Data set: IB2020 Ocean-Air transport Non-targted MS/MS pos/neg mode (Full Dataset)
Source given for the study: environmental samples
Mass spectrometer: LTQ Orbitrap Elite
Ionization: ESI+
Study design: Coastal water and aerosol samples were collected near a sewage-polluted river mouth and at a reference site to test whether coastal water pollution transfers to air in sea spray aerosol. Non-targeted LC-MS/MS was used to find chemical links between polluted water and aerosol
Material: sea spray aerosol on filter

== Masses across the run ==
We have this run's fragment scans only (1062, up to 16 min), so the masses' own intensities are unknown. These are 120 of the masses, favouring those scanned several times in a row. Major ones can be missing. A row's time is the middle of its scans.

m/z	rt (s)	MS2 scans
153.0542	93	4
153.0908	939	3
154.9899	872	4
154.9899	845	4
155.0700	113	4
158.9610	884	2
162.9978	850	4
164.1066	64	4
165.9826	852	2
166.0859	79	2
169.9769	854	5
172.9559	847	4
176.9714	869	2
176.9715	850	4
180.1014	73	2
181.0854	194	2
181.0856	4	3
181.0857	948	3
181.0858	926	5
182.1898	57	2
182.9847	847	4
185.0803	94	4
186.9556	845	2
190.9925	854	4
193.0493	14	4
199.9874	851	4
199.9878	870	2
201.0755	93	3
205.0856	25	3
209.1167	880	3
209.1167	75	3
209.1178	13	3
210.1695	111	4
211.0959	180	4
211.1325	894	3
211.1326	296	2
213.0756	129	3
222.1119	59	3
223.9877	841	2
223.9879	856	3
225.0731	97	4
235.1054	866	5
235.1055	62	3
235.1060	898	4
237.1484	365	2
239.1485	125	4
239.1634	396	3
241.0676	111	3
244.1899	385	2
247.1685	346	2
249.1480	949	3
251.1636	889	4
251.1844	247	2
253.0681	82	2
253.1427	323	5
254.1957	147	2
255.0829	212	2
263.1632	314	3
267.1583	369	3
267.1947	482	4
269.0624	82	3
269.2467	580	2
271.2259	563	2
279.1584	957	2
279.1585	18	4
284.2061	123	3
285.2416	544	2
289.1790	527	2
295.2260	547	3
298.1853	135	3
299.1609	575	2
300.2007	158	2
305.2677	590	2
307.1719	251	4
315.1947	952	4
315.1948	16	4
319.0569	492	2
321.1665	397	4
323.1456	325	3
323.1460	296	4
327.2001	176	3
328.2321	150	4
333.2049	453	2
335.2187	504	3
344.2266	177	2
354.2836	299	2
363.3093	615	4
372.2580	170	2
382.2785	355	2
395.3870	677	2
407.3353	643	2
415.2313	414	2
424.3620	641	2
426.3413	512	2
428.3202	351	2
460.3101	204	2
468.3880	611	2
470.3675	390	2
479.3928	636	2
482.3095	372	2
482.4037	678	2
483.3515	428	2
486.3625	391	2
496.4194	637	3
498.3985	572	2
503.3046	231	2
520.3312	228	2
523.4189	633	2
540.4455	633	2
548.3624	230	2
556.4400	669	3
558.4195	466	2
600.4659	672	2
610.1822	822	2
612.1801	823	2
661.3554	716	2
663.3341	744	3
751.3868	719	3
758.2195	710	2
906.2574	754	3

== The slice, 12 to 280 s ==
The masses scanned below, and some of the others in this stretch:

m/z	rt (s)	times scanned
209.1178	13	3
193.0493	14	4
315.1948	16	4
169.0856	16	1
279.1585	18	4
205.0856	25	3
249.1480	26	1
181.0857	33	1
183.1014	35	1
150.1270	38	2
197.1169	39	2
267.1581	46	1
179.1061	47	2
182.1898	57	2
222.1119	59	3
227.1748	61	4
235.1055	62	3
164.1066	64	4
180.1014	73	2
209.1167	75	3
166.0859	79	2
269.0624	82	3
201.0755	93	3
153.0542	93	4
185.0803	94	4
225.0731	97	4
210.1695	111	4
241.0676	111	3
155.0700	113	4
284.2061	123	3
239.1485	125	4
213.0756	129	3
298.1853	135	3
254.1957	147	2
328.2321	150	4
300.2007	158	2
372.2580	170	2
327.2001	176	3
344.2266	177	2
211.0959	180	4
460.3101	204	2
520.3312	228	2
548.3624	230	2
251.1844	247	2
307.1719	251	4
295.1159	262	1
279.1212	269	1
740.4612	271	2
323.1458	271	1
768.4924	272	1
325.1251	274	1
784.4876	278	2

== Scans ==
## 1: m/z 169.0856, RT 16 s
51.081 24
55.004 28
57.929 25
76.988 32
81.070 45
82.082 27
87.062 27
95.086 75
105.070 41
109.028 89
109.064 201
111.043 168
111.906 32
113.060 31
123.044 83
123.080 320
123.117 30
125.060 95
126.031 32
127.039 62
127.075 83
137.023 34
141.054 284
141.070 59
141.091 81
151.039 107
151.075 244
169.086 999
Ion C9H13O3+, likely [M+H]+ of C9H12O3; structure open. Confidence 0.81.
Chance of each structure for C9H12O3 [M+H]+:
- 3-methyl-2-(3-oxobutyl)-2H-furan-5-one, CC(=O)CCC1OC(=O)C=C1C, p=0.13
- 3,5-dimethyl-5-(2-oxopropyl)furan-2-one, CC(=O)CC1(C)C=C(C)C(=O)O1, p=0.04
- 8-oxaspiro[4.5]decane-7,9-dione, O=C1CC2(CCCC2)CC(=O)O1, p=0.03
- none of these, p=0.80

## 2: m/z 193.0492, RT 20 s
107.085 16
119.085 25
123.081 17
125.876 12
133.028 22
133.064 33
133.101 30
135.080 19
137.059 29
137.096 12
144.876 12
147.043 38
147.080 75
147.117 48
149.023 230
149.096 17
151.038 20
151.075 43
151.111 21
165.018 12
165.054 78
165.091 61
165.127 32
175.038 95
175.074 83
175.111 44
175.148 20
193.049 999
Ion formula C10H9O4+; adduct and structure open. Confidence 0.93.

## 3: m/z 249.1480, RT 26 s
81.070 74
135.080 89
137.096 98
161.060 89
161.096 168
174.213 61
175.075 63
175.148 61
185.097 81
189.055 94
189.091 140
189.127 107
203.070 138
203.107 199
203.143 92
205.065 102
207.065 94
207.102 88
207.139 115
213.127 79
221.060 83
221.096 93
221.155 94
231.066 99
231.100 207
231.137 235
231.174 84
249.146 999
Ion formula C15H21O3+; adduct and structure open. Confidence 0.99.

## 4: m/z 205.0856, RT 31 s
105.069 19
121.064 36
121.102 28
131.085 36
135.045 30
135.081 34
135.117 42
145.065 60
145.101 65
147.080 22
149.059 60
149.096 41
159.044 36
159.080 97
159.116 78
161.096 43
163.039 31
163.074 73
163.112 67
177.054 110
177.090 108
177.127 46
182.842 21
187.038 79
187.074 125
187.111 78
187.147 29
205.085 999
Ion formula C12H13O3+; adduct and structure open. Confidence 0.98.

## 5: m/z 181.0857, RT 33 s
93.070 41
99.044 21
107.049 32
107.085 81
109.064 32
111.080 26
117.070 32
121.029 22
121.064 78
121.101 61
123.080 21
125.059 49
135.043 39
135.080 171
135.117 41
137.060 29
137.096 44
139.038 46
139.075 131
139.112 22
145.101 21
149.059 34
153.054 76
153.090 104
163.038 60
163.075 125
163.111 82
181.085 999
Ion C10H13O3+, likely [M+H]+ of C10H12O3; structure open. Confidence 0.82.

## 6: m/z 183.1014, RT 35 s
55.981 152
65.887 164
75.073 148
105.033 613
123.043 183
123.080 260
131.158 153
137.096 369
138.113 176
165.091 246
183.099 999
Ion formula C10H15O3+; adduct and structure open. Confidence 0.95.

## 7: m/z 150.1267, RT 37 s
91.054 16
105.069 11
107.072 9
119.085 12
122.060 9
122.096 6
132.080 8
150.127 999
Ion formula C10H16N+; adduct and structure open. Confidence 1.00. Class: Benzene and substituted derivatives.

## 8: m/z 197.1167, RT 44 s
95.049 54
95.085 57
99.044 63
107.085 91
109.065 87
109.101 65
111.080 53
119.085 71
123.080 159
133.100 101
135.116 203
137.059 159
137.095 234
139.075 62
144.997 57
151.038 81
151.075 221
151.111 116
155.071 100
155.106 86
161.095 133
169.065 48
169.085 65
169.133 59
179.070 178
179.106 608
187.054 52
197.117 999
Ion formula C11H17O3+; adduct and structure open. Confidence 1.00.

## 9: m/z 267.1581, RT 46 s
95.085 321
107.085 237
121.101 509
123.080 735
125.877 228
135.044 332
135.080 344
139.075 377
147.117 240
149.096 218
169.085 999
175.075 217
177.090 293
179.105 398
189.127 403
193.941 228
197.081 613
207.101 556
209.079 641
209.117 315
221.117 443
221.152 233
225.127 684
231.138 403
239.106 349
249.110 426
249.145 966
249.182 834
Ion formula C15H23O4+; adduct and structure open. Confidence 0.99.

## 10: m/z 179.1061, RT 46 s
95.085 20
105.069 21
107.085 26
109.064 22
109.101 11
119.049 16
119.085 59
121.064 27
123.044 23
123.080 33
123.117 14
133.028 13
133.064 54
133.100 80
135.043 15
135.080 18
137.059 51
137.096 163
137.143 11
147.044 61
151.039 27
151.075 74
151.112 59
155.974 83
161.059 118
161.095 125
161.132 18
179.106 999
Ion formula C11H15O2+; adduct and structure open. Confidence 1.00.

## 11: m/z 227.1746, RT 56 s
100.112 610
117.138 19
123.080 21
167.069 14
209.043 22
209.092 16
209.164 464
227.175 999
Ion formula C12H23N2O2+; adduct and structure open. Confidence 1.00.

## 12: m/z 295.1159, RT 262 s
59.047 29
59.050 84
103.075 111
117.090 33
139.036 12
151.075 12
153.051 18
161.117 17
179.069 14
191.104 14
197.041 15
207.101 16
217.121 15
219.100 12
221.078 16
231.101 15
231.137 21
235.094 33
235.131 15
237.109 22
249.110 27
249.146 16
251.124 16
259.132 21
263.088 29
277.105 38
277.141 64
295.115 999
Mass differences fit H2O to 277.105, CH2O2 to 249.110, C2H4O2 to 235.094. Tentative composition C13H20NaO6+. Confidence 0.62.

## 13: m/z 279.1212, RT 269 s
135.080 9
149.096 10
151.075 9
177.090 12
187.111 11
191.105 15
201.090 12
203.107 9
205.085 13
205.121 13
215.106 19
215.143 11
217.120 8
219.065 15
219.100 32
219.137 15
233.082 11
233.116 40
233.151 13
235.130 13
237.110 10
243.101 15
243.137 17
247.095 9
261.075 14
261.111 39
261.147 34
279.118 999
Mass differences fit H2O to 261.111, CH2O2 to 233.116, C2H4O2 to 219.100, CH2O2 + H2O to 215.106. Low-mass fragments fit 149.096 C10H13O+, 135.080 C9H11O+. Formula: undetermined. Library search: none.

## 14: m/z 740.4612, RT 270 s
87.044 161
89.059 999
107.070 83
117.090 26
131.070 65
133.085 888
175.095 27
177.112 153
Likely HO-PEG16-OH, OCCOCCOCCOCCOCCOCCOCCOCCOCCOCCOCCOCCOCCOCCOCCOCCO (C32H66O17, [M+NH4]+). Confidence 0.84.
Chance of each structure for C32H66O17 [M+NH4]+:
- HO-PEG16-OH, OCCOCCOCCOCCOCCOCCOCCOCCOCCOCCOCCOCCOCCOCCOCCOCCO, p=0.84
- none of these, p=0.16

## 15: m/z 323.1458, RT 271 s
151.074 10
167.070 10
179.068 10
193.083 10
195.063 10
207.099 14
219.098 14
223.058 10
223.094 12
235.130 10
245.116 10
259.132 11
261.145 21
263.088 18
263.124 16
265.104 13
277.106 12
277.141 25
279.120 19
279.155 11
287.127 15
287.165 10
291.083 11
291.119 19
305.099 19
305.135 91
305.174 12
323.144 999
Mass differences fit H2O to 305.135, CH4O to 291.119, CH2O2 to 277.141, C2H4O2 to 263.124. Tentative composition C15H24NaO6+. Confidence 0.83.

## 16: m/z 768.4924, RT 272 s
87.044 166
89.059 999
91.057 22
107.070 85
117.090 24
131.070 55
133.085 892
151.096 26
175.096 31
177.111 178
Ion C34H74NO17+, likely [M+NH4]+ of C34H70O17; structure open. Confidence 0.89. Class: Organooxygen compounds.
Chance of each structure for C34H70O17 [M+NH4]+:
- CCC(CO)(COCCOCCOCCOCCOCCOCCOCCO)COCCOCCOCCOCCOCCOCCOCCO (in silico), p=0.07
- CCC(COCCOCCOCCOCCO)(COCCOCCOCCOCCOCCO)COCCOCCOCCOCCOCCO (in silico), p=0.04
- none of these, p=0.89

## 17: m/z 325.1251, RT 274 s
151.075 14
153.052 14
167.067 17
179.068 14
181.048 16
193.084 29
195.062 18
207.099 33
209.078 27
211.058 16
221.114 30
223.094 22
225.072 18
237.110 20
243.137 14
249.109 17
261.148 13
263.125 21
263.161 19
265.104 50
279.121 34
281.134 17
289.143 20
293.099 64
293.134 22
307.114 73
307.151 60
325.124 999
Mass differences fit H2O to 307.114, CH4O to 293.099, CH2O2 to 279.121, C2H4O2 to 265.104. Tentative composition C14H22NaO7+. This scan alone may not settle the call. Confidence 0.75.

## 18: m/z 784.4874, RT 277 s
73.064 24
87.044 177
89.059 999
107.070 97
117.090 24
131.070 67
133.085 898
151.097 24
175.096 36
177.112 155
Likely HO-PEG17-OH, OCCOCCOCCOCCOCCOCCOCCOCCOCCOCCOCCOCCOCCOCCOCCOCCOCCO (C34H70O18, [M+NH4]+). Confidence 0.87.
Chance of each structure for C34H70O18 [M+NH4]+:
- HO-PEG17-OH, OCCOCCOCCOCCOCCOCCOCCOCCOCCOCCOCCOCCOCCOCCOCCOCCOCCO, p=0.87
- none of these, p=0.13

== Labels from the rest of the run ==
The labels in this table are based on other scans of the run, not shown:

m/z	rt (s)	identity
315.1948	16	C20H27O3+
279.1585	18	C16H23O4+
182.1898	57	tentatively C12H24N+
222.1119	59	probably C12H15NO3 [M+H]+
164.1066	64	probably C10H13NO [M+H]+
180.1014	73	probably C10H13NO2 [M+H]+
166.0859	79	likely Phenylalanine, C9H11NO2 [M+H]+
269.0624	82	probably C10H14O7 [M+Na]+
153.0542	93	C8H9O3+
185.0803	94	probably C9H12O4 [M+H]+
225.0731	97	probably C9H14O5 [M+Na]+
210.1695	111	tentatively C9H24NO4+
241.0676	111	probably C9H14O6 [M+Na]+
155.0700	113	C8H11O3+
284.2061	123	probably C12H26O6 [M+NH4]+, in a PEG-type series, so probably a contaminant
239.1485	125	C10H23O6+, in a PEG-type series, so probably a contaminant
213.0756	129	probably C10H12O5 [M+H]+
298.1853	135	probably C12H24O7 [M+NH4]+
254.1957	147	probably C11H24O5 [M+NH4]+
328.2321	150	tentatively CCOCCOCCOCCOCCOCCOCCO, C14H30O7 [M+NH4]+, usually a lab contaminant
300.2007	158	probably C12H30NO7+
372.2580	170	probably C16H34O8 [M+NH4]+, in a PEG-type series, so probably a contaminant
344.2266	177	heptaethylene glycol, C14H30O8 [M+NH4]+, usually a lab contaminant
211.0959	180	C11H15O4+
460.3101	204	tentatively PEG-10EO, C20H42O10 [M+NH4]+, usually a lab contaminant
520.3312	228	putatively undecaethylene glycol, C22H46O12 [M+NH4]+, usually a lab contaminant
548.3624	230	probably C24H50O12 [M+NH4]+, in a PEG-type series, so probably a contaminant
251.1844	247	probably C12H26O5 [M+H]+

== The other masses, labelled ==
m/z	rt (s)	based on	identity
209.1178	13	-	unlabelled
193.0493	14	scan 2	C10H9O4+
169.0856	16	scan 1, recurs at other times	probably C9H12O3 [M+H]+ (perhaps background, or a peak's tail)
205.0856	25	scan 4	C12H13O3+
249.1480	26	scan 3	C15H21O3+
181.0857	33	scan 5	probably C10H12O3 [M+H]+
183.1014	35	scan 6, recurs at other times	C10H15O3+ (perhaps background, or a peak's tail)
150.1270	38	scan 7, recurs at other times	C10H16N+ (perhaps background, or a peak's tail)
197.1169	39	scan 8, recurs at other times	C11H17O3+ (perhaps background, or a peak's tail)
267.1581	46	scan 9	C15H23O4+
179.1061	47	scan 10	C11H15O2+
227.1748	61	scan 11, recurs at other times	C12H23N2O2+ (perhaps background, or a peak's tail)
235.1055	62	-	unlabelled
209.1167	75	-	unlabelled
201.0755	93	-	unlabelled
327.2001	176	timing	probably [M+H]+ of the molecule that gives 344.2266 (heptaethylene glycol), usually a lab contaminant
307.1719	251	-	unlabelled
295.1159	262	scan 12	tentatively C13H20NaO6+
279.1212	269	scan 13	unlabelled
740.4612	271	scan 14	likely HO-PEG16-OH, C32H66O17 [M+NH4]+, usually a lab contaminant
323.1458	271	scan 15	tentatively C15H24NaO6+
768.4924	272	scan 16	probably C34H70O17 [M+NH4]+, in a PEG-type series, so probably a contaminant
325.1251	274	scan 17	tentatively C14H22NaO7+
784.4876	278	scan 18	likely HO-PEG17-OH, C34H70O18 [M+NH4]+, usually a lab contaminant

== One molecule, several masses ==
- At 177 s, 2 masses probably come from one molecule, heptaethylene glycol (C14H30O8), usually a lab contaminant: 344.2266 [M+NH4]+ and 327.2001 [M+H]+.